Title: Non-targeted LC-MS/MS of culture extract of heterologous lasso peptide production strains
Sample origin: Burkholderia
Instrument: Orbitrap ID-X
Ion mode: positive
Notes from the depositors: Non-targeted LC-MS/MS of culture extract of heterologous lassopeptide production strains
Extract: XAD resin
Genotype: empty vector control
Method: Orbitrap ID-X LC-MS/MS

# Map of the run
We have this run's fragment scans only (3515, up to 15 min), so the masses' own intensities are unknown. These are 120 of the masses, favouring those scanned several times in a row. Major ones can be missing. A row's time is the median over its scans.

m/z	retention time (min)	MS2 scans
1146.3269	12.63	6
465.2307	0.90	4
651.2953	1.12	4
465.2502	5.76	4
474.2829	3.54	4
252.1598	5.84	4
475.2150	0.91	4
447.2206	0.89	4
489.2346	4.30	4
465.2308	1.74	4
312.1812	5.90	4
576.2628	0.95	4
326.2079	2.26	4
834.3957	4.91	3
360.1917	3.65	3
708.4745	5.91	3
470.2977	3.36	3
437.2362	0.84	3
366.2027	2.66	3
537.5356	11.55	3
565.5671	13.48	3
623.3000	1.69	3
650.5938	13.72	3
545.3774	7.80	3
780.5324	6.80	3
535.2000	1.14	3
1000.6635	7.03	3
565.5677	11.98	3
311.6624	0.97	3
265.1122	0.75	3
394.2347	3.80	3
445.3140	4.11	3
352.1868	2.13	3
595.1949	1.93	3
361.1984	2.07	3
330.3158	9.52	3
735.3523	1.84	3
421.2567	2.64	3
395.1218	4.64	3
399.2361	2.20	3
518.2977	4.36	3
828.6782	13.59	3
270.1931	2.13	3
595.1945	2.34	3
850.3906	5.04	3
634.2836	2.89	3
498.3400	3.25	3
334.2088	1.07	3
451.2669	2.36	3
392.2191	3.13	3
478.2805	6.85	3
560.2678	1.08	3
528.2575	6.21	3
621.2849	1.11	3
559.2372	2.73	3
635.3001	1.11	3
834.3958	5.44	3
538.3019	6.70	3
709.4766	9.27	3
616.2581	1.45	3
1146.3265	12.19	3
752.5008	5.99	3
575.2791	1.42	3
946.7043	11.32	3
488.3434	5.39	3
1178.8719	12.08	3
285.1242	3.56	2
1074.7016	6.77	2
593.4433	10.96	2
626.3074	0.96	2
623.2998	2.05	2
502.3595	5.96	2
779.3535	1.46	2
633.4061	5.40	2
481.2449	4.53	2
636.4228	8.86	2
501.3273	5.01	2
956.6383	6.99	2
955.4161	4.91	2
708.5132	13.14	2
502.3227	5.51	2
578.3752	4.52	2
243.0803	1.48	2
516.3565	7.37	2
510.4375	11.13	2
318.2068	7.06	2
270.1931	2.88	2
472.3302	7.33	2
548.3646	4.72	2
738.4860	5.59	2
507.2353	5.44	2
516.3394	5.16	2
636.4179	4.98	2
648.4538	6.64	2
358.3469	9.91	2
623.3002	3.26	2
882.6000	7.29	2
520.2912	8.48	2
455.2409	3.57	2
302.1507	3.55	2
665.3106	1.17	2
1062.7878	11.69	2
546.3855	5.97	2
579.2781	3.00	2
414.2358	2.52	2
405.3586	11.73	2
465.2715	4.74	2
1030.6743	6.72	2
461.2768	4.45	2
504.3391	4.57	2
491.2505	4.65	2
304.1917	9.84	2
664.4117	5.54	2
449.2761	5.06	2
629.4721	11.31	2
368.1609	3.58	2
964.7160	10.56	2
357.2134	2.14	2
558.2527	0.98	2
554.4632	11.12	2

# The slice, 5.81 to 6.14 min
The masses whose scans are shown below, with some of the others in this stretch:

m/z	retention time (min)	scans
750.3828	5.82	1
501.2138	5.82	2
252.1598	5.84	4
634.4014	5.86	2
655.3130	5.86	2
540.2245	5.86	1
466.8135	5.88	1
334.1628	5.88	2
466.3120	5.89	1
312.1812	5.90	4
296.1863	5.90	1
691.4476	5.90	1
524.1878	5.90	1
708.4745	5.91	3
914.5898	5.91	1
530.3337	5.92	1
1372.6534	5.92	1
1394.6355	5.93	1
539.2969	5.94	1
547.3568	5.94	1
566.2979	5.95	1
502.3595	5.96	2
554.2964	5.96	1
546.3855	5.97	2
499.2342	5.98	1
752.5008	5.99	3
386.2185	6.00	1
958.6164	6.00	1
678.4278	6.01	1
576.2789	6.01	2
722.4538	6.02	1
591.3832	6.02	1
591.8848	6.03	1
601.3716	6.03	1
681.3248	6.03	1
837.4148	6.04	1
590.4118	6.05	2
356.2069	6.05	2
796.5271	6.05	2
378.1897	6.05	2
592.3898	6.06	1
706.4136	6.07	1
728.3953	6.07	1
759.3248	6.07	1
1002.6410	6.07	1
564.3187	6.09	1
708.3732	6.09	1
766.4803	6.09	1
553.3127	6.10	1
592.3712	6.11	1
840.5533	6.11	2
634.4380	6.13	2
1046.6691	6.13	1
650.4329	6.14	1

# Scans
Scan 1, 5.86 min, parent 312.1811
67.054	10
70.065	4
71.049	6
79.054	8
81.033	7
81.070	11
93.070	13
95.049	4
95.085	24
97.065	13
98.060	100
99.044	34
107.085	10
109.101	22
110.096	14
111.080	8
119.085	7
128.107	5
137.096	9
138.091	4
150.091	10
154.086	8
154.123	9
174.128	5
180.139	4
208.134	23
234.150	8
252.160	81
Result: Composition C16H26NO5+; not identified further. Estimated probability 0.97.
Peak formulas, by exact mass: 252.160 C14H22NO3+ (C2H4O2 lost); 234.150 C14H20NO2+ (C2H6O3 lost); 208.134 C12H18NO2+; 174.128 C12H16N+; 154.123 C9H16NO+; 154.086 C8H12NO2+; 150.091 C9H12NO+; 138.091 C8H12NO+; 137.096 C9H13O+; 128.107 C7H14NO+; 119.085 C9H11+; 111.080 C7H11O+; 110.096 C7H12N+; 109.101 C8H13+; 107.085 C8H11+; 99.044 C5H7O2+; 98.060 C5H8NO+; 97.065 C6H9O+; 95.085 C7H11+; 93.070 C7H9+; 81.070 C6H9+; 81.033 C5H5O+; 79.054 C6H7+; 71.049 C4H7O+; 70.065 C4H8N+; 67.054 C5H7+

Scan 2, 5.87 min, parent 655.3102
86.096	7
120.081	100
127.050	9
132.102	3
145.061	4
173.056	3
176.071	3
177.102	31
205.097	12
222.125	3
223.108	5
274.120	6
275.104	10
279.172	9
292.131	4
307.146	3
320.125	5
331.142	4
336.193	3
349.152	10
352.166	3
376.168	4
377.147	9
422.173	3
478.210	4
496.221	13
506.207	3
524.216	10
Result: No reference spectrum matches. No confident formula. By mass alone: 127.050 C5H7N2O2+, 120.081 C8H10N+, 86.096 C5H12N+.

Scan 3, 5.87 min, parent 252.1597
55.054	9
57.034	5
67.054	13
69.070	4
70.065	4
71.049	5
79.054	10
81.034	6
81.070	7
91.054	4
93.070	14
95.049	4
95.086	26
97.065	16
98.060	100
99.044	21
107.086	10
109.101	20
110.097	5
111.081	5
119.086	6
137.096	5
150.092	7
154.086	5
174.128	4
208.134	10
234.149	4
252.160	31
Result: Composition C14H22NO3+; not identified further. Estimated probability 0.99.
Peak formulas, by exact mass: 252.160 C14H22NO3+ (precursor); 208.134 C12H18NO2+ (C2H4O lost); 154.086 C8H12NO2+ (C6H10O lost); 150.092 C9H12NO+; 137.096 C9H13O+; 119.086 C9H11+; 111.081 C7H11O+; 110.097 C7H12N+; 109.101 C8H13+; 107.086 C8H11+; 99.044 C5H7O2+; 98.060 C5H8NO+; 97.065 C6H9O+; 95.086 C7H11+; 95.049 C6H7O+; 93.070 C7H9+; 81.070 C6H9+; 81.034 C5H5O+; 79.054 C6H7+; 71.049 C4H7O+; 70.065 C4H8N+; 67.054 C5H7+; 57.034 C3H5O+; 55.054 C4H7+

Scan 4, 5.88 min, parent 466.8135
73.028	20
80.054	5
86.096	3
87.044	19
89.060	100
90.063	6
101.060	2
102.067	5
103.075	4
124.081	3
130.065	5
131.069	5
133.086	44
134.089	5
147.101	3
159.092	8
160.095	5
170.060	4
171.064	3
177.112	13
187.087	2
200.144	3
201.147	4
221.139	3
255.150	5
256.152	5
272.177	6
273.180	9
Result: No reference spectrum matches. No confident formula. By mass alone: 159.092 C10H11N2+, 89.060 C4H9O2+, 87.044 C4H7O2+, 73.028 C3H5O2+.

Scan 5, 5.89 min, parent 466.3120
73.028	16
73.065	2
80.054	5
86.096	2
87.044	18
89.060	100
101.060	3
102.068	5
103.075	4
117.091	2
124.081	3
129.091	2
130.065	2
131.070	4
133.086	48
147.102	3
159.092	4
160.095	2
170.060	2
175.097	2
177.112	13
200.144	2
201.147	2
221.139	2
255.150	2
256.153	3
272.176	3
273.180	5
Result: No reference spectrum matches. No confident formula. By mass alone: 89.060 C4H9O2+, 87.044 C4H7O2+, 73.028 C3H5O2+.

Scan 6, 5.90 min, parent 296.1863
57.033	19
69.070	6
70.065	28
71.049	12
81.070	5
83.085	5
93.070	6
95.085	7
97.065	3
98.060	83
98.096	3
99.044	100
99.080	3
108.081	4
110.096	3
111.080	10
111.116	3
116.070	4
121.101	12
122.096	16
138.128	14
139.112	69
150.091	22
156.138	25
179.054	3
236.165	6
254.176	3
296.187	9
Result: Ion formula probably C16H26NO4+. Estimated probability 0.84.
Peak formulas, by exact mass: 296.187 C16H26NO4+ (precursor); 236.165 C14H22NO2+ (C2H4O2 lost); 156.138 C9H18NO+; 150.091 C9H12NO+; 139.112 C9H15O+; 138.128 C9H16N+; 122.096 C8H12N+; 121.101 C9H13+; 116.070 C5H10NO2+; 111.080 C7H11O+; 99.044 C5H7O2+; 98.060 C5H8NO+; 95.085 C7H11+; 93.070 C7H9+; 83.085 C6H11+; 81.070 C6H9+; 71.049 C4H7O+; 70.065 C4H8N+; 69.070 C5H9+; 57.033 C3H5O+

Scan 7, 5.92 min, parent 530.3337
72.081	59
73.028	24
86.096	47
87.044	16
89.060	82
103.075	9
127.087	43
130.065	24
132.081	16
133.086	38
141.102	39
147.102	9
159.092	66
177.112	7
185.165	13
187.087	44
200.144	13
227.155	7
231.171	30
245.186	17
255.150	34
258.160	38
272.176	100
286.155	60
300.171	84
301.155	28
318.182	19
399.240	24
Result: Ion C28H44N5O5+, likely [M+H]+ of C28H43N5O5; structure open. Estimated probability 0.96. Class: Polypeptides.
Peak formulas, by exact mass: 399.240 C22H31N4O3+; 318.182 C17H24N3O3+; 301.155 C17H21N2O3+; 300.171 C17H22N3O2+; 286.155 C16H20N3O2+; 272.176 C16H22N3O+; 258.160 C15H20N3O+; 255.150 C16H19N2O+; 245.186 C12H25N2O3+; 231.171 C11H23N2O3+; 227.155 C15H19N2+; 200.144 C14H18N+; 187.087 C11H11N2O+; 185.165 C10H21N2O+; 159.092 C10H11N2+; 147.102 C7H15O3+; 141.102 C7H13N2O+; 132.081 C9H10N+; 130.065 C9H8N+; 127.087 C6H11N2O+; 103.075 C5H11O2+; 87.044 C4H7O2+; 86.096 C5H12N+; 73.028 C3H5O2+; 72.081 C4H10N+

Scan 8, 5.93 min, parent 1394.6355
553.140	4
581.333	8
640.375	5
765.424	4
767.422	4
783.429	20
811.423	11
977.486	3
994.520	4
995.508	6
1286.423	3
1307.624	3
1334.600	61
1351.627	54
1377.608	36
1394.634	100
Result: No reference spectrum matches. No confident formula. Precursor loses NH3 to 1377.608, HNCO to 1351.627.

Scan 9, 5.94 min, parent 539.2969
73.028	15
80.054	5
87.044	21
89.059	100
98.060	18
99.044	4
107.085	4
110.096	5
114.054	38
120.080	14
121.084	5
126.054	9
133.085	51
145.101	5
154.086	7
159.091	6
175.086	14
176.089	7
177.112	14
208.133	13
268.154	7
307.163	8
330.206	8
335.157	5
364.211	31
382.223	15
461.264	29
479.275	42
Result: Composition C27H43N2O9+; not identified further. Estimated probability 0.97.
Peak formulas, by exact mass: 479.275 C25H39N2O7+ (C2H4O2 lost); 461.264 C25H37N2O6+ (C2H6O3 lost); 382.223 C20H32NO6+; 364.211 C20H30NO5+; 330.206 C20H28NO3+; 268.154 C14H22NO4+; 208.133 C12H18NO2+; 177.112 C8H17O4+; 175.086 C10H11N2O+; 159.091 C10H11N2+; 154.086 C8H12NO2+; 145.101 C11H13+; 126.054 C6H8NO2+; 120.080 C8H10N+; 114.054 C5H8NO2+; 110.096 C7H12N+; 107.085 C8H11+; 99.044 C5H7O2+; 98.060 C5H8NO+; 89.059 C4H9O2+; 87.044 C4H7O2+; 73.028 C3H5O2+

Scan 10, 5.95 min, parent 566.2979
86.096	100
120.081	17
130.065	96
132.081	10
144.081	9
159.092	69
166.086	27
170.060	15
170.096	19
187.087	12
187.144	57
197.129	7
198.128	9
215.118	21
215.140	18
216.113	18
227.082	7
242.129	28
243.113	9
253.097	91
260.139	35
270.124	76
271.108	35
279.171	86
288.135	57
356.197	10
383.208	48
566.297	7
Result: Ion C30H40N5O6+, likely [M+H]+ of C30H39N5O6; structure open. Estimated probability 0.79. Class: Polypeptides.
Peak formulas, by exact mass: 566.297 C30H40N5O6+ (precursor); 383.208 C21H27N4O3+; 356.197 C20H26N3O3+; 288.135 C15H18N3O3+; 279.171 C15H23N2O3+; 271.108 C15H15N2O3+; 270.124 C15H16N3O2+; 260.139 C14H18N3O2+; 253.097 C15H13N2O2+; 243.113 C14H15N2O2+; 242.129 C14H16N3O+; 227.082 C13H11N2O2+; 216.113 C12H14N3O+; 215.140 C10H19N2O3+; 215.118 C13H15N2O+; 198.128 C14H16N+; 197.129 C10H17N2O2+; 187.144 C9H19N2O2+; 187.087 C11H11N2O+; 170.096 C12H12N+; 170.060 C11H8NO+; 166.086 C9H12NO2+; 159.092 C10H11N2+; 144.081 C10H10N+; 132.081 C9H10N+; 130.065 C9H8N+; 120.081 C8H10N+; 86.096 C5H12N+

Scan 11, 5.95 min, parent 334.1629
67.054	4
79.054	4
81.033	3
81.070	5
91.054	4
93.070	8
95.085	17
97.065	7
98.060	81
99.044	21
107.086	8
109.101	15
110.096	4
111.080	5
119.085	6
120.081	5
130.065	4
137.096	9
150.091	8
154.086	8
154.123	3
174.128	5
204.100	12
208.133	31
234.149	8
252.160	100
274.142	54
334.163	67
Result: Ion C16H25NNaO5+, likely [M+Na]+ of C16H25NO5; structure open. Estimated probability 0.96.
Peak formulas, by exact mass: 334.163 C16H25NNaO5+ (precursor); 274.142 C14H21NNaO3+ (C2H4O2 lost); 252.160 C14H22NO3+ (C2H3NaO2 lost); 234.149 C14H20NO2+; 208.133 C12H18NO2+; 204.100 C10H15NNaO2+; 174.128 C12H16N+; 154.086 C8H12NO2+; 150.091 C9H12NO+; 137.096 C9H13O+; 130.065 C9H8N+; 120.081 C8H10N+; 119.085 C9H11+; 111.080 C7H11O+; 109.101 C8H13+; 107.086 C8H11+; 99.044 C5H7O2+; 98.060 C5H8NO+; 97.065 C6H9O+; 95.085 C7H11+; 93.070 C7H9+; 81.070 C6H9+; 79.054 C6H7+

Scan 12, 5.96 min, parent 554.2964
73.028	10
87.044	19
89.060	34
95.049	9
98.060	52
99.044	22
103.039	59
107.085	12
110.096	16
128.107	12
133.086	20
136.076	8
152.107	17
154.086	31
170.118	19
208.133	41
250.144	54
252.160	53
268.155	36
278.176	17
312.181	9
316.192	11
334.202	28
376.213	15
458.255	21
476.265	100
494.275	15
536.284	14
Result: Composition C28H44NO10+; not identified further. Estimated probability 1.00.
Peak formulas, by exact mass: 536.284 C28H42NO9+ (H2O lost); 494.275 C26H40NO8+ (C2H4O2 lost); 476.265 C26H38NO7+ (C2H6O3 lost); 458.255 C26H36NO6+; 376.213 C21H30NO5+; 334.202 C19H28NO4+; 316.192 C19H26NO3+; 312.181 C16H26NO5+; 278.176 C16H24NO3+; 268.155 C14H22NO4+; 252.160 C14H22NO3+; 250.144 C14H20NO3+; 208.133 C12H18NO2+; 170.118 C9H16NO2+; 154.086 C8H12NO2+; 152.107 C9H14NO+; 136.076 C8H10NO+; 128.107 C7H14NO+; 110.096 C7H12N+; 107.085 C8H11+; 103.039 C4H7O3+; 99.044 C5H7O2+; 98.060 C5H8NO+; 95.049 C6H7O+; 89.060 C4H9O2+; 87.044 C4H7O2+; 73.028 C3H5O2+

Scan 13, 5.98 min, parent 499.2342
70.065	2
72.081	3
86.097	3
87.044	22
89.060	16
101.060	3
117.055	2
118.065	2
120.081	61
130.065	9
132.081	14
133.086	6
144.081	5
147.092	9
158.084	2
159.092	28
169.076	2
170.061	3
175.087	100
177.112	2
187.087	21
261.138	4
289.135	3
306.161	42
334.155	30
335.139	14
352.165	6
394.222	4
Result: Tentatively NC(Cc1ccccc1)C(=O)NC(Cc1c[nH]c2ccccc12)C(=O)NC(Cc1ccccc1)C(=O)O or a related isomer (C29H30N4O4, [M+H]+). Estimated probability 0.59. Class: Polypeptides.
Peak formulas, by exact mass: 352.165 C20H22N3O3+; 335.139 C20H19N2O3+; 334.155 C20H20N3O2+; 306.161 C19H20N3O+; 261.138 C18H17N2+; 187.087 C11H11N2O+; 175.087 C10H11N2O+; 159.092 C10H11N2+; 147.092 C9H11N2+; 144.081 C10H10N+; 132.081 C9H10N+; 130.065 C9H8N+; 120.081 C8H10N+; 87.044 C4H7O2+

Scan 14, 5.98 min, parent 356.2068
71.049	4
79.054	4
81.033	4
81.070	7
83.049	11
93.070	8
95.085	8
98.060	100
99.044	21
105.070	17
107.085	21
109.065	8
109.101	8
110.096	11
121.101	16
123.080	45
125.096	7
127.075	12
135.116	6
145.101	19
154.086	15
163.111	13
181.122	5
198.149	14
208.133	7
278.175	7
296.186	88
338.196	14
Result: Composition C18H30NO6+; not identified further. Estimated probability 0.93.
Peak formulas, by exact mass: 338.196 C18H28NO5+ (H2O lost); 296.186 C16H26NO4+ (C2H4O2 lost); 278.175 C16H24NO3+ (C2H6O3 lost); 208.133 C12H18NO2+; 198.149 C11H20NO2+; 181.122 C11H17O2+; 163.111 C11H15O+; 154.086 C8H12NO2+; 145.101 C11H13+; 135.116 C10H15+; 127.075 C7H11O2+; 125.096 C8H13O+; 123.080 C8H11O+; 121.101 C9H13+; 110.096 C7H12N+; 109.101 C8H13+; 109.065 C7H9O+; 107.085 C8H11+; 105.070 C8H9+; 99.044 C5H7O2+; 98.060 C5H8NO+; 95.085 C7H11+; 93.070 C7H9+; 83.049 C5H7O+; 81.070 C6H9+; 81.033 C5H5O+

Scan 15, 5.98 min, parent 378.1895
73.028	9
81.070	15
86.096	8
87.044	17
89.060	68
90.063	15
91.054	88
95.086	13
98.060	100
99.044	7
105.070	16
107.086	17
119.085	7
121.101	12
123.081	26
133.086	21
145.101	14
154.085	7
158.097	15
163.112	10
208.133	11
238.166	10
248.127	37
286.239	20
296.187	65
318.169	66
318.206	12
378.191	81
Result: Composition C18H29NNaO6+; not identified further. This ion alone may not settle the call. Estimated probability 0.91.
Peak formulas, by exact mass: 378.191 C18H29NNaO6+ (precursor); 318.169 C18H24NO4+; 248.127 C12H19NNaO3+; 238.166 C10H24NO5+; 208.133 C12H18NO2+; 163.112 C11H15O+; 158.097 C11H12N+; 145.101 C11H13+; 123.081 C8H11O+; 121.101 C9H13+; 119.085 C9H11+; 107.086 C8H11+; 105.070 C8H9+; 99.044 C5H7O2+; 98.060 C5H8NO+; 95.086 C7H11+; 91.054 C7H7+; 89.060 C4H9O2+; 87.044 C4H7O2+; 86.096 C5H12N+; 81.070 C6H9+; 73.028 C3H5O2+

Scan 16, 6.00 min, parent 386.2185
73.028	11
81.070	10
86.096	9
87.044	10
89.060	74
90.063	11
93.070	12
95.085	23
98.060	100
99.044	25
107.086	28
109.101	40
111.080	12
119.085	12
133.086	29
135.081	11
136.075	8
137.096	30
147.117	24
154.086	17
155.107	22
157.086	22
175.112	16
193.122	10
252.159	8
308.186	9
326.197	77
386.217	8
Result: Formula only (level 4): ion C19H32NO7+; adduct uncertain.
Peak formulas, by exact mass: 386.217 C19H32NO7+ (precursor); 326.197 C17H28NO5+ (C2H4O2 lost); 308.186 C17H26NO4+ (C2H6O3 lost); 252.159 C14H22NO3+; 193.122 C12H17O2+; 175.112 C12H15O+; 157.086 C8H13O3+; 155.107 C9H15O2+; 154.086 C8H12NO2+; 147.117 C11H15+; 137.096 C9H13O+; 136.075 C8H10NO+; 135.081 C9H11O+; 119.085 C9H11+; 111.080 C7H11O+; 109.101 C8H13+; 107.086 C8H11+; 99.044 C5H7O2+; 98.060 C5H8NO+; 95.085 C7H11+; 93.070 C7H9+; 89.060 C4H9O2+; 87.044 C4H7O2+; 86.096 C5H12N+; 81.070 C6H9+; 73.028 C3H5O2+

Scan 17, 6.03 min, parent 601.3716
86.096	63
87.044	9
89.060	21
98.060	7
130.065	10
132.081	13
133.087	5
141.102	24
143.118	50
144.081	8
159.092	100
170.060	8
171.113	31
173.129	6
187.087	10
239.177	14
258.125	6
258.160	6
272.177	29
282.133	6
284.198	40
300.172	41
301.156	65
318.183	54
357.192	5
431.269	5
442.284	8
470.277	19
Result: Ion C31H49N6O6+, likely [M+H]+ of C31H48N6O6; structure open. Estimated probability 0.96. Class: Polypeptides.
Peak formulas, by exact mass: 470.277 C25H36N5O4+; 442.284 C29H36N3O+; 431.269 C28H35N2O2+; 357.192 C19H25N4O3+; 272.177 C18H24O2+•; 258.160 C15H20N3O+; 187.087 C11H11N2O+; 173.129 C8H17N2O2+; 171.113 C8H15N2O2+; 170.060 C11H8NO+; 159.092 C10H11N2+; 144.081 C10H10N+; 143.118 C7H15N2O+; 141.102 C7H13N2O+; 132.081 C9H10N+; 130.065 C9H8N+; 98.060 C5H8NO+; 87.044 C4H7O2+; 86.096 C5H12N+

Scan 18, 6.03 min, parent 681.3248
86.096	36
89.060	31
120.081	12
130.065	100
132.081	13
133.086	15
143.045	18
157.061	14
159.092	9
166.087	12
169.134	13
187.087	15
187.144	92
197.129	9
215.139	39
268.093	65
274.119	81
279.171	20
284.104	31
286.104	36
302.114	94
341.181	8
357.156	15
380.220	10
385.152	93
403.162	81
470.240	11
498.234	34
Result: Ion C34H45N6O9+, likely [M+H]+ of C34H44N6O9; structure open. Estimated probability 0.99. Class: Polypeptides.
Ranked candidates for C34H44N6O9 [M+H]+: CC(C)CC(NC(=O)C(NC(=O)C(Cc1c[nH]c2ccccc12)NC(=O)C(N)CC(=O)O)C(C)O)C(=O)NC(Cc1ccccc1)C(=O)O (in silico) 0.12; CCC(C)C(NC(=O)C(NC(=O)C(Cc1c[nH]c2ccccc12)NC(=O)C(N)CC(=O)O)C(C)O)C(=O)NC(Cc1ccccc1)C(=O)O (in silico) 0.07; something else 0.81
Peak formulas, by exact mass: 498.234 C25H32N5O6+; 403.162 C19H23N4O6+; 385.152 C19H21N4O5+; 357.156 C18H21N4O4+; 302.114 C15H16N3O4+; 286.104 C11H16N3O6+; 284.104 C15H14N3O3+; 279.171 C15H23N2O3+; 274.119 C14H16N3O3+; 268.093 C11H14N3O5+; 215.139 C10H19N2O3+; 197.129 C10H17N2O2+; 187.144 C9H19N2O2+; 187.087 C11H11N2O+; 169.134 C9H17N2O+; 166.087 C9H12NO2+; 159.092 C10H11N2+; 157.061 C6H9N2O3+; 143.045 C5H7N2O3+; 132.081 C9H10N+; 130.065 C9H8N+; 120.081 C8H10N+; 86.096 C5H12N+

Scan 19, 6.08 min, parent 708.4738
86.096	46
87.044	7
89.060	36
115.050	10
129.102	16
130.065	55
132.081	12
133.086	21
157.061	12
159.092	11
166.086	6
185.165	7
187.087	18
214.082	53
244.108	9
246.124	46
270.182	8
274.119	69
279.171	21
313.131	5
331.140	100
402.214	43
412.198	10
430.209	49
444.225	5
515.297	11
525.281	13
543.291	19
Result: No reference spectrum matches. No confident formula. By mass alone: 159.092 C10H11N2+, 157.061 C6H9N2O3+, 132.081 C9H10N+, 130.065 C9H8N+, 129.102 C6H13N2O+, 115.050 C4H7N2O2+, 89.060 C4H9O2+, 87.044 C4H7O2+, 86.096 C5H12N+.

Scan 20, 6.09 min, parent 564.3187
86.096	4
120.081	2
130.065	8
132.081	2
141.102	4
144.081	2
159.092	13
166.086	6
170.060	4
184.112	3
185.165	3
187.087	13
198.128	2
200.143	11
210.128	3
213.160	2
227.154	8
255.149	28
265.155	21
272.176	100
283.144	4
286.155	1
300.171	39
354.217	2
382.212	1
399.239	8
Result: Ion C31H42N5O5+, likely [M+H]+ of C31H41N5O5; structure open. Estimated probability 1.00. Class: Polypeptides.
Peak formulas, by exact mass: 399.239 C22H31N4O3+; 300.171 C17H22N3O2+; 272.176 C16H22N3O+; 265.155 C14H21N2O3+; 255.149 C16H19N2O+; 227.154 C15H19N2+; 200.143 C14H18N+; 187.087 C11H11N2O+; 166.086 C9H12NO2+; 159.092 C10H11N2+; 141.102 C7H13N2O+; 130.065 C9H8N+

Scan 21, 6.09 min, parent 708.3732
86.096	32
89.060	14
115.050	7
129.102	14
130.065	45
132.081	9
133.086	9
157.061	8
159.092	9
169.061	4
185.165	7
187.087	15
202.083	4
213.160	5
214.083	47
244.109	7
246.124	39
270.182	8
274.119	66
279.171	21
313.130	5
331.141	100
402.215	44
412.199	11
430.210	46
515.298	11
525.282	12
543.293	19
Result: Ion C36H50N7O8+, likely [M+H]+ of C36H49N7O8; structure open. Estimated probability 0.99. Class: Polypeptides.
Peak formulas, by exact mass: 543.293 C27H39N6O6+; 525.282 C27H37N6O5+; 515.298 C26H39N6O5+; 430.210 C21H28N5O5+; 412.199 C21H26N5O4+; 402.215 C20H28N5O4+; 331.141 C16H19N4O4+; 313.130 C16H17N4O3+; 279.171 C15H23N2O3+; 274.119 C14H16N3O3+; 270.182 C13H24N3O3+; 246.124 C13H16N3O2+; 244.109 C13H14N3O2+; 213.160 C11H21N2O2+; 202.083 C7H12N3O4+; 187.087 C11H11N2O+; 185.165 C10H21N2O+; 169.061 C7H9N2O3+; 159.092 C10H11N2+; 157.061 C6H9N2O3+; 132.081 C9H10N+; 130.065 C9H8N+; 129.102 C6H13N2O+; 115.050 C4H7N2O2+; 86.096 C5H12N+

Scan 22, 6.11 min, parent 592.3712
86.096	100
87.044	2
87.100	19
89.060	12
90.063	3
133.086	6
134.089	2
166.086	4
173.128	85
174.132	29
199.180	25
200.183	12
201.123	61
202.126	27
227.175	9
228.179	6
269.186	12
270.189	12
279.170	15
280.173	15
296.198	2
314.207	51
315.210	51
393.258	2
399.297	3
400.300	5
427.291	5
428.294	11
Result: Ion C30H50N5O7+, likely [M+H]+ of C30H49N5O7; structure open. Estimated probability 0.99.
Peak formulas, by exact mass: 428.294 C28H36N4+•; 427.291 C21H39N4O5+; 315.210 C24H27+; 314.207 C15H28N3O4+; 279.170 C15H23N2O3+; 269.186 C14H25N2O3+; 227.175 C12H23N2O2+; 201.123 C9H17N2O3+; 199.180 C11H23N2O+; 173.128 C8H17N2O2+; 166.086 C9H12NO2+; 86.096 C5H12N+

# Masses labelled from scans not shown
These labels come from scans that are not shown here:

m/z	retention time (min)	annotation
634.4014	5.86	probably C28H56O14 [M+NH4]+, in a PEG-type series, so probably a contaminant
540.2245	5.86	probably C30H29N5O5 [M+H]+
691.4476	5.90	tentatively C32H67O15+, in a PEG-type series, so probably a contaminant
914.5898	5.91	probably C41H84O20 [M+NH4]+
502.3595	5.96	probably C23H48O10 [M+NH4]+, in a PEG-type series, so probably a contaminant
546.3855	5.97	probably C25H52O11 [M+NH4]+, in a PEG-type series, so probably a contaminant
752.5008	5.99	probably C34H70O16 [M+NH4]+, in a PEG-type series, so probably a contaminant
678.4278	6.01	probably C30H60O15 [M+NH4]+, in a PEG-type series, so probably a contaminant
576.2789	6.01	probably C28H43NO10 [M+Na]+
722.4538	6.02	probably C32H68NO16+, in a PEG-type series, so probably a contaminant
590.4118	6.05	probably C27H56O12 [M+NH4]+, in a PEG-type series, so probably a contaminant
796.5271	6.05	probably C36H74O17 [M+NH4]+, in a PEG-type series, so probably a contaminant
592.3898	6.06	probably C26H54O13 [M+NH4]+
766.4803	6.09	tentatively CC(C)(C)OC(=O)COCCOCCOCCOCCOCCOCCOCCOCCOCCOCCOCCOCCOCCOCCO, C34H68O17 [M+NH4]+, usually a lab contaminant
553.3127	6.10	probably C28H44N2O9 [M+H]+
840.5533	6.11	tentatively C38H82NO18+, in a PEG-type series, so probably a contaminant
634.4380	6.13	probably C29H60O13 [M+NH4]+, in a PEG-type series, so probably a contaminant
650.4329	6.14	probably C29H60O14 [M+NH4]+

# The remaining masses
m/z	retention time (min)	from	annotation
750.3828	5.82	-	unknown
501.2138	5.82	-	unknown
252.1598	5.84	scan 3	C14H22NO3+
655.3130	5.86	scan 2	unknown
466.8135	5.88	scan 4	unknown
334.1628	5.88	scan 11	probably C16H25NO5 [M+Na]+
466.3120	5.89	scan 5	unknown
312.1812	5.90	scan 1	C16H26NO5+
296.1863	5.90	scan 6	tentatively C16H26NO4+
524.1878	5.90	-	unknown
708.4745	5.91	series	likely a PEG-type polymer or detergent, in a series with steps of C2H4O
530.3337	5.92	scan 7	probably C28H43N5O5 [M+H]+
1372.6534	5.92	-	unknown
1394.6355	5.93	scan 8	unknown
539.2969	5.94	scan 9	C27H43N2O9+
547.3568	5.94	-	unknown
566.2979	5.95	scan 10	probably C30H39N5O6 [M+H]+
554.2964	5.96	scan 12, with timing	probably [M+H]+ of the molecule that gives 576.2789 (C28H43NO10)
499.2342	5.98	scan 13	tentatively NC(Cc1ccccc1)C(=O)NC(Cc1c[nH]c2ccccc12)C(=O)NC(Cc1ccccc1)C(=O)O or an isomer, C29H30N4O4 [M+H]+
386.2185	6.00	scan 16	C19H32NO7+
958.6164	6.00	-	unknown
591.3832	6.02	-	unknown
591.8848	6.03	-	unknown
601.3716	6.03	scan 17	probably C31H48N6O6 [M+H]+
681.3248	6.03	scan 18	probably C34H44N6O9 [M+H]+
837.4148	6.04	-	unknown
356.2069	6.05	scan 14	C18H30NO6+
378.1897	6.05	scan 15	probably C18H29NNaO6+
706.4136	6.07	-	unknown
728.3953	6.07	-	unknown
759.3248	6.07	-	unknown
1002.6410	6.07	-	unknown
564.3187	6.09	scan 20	probably C31H41N5O5 [M+H]+
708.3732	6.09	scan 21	probably C36H49N7O8 [M+H]+
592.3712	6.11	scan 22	probably C30H49N5O7 [M+H]+
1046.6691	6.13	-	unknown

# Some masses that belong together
- At 6.01 min, 2 masses probably come from one molecule, C28H43NO10: 576.2789 [M+Na]+ and 554.2964 [M+H]+.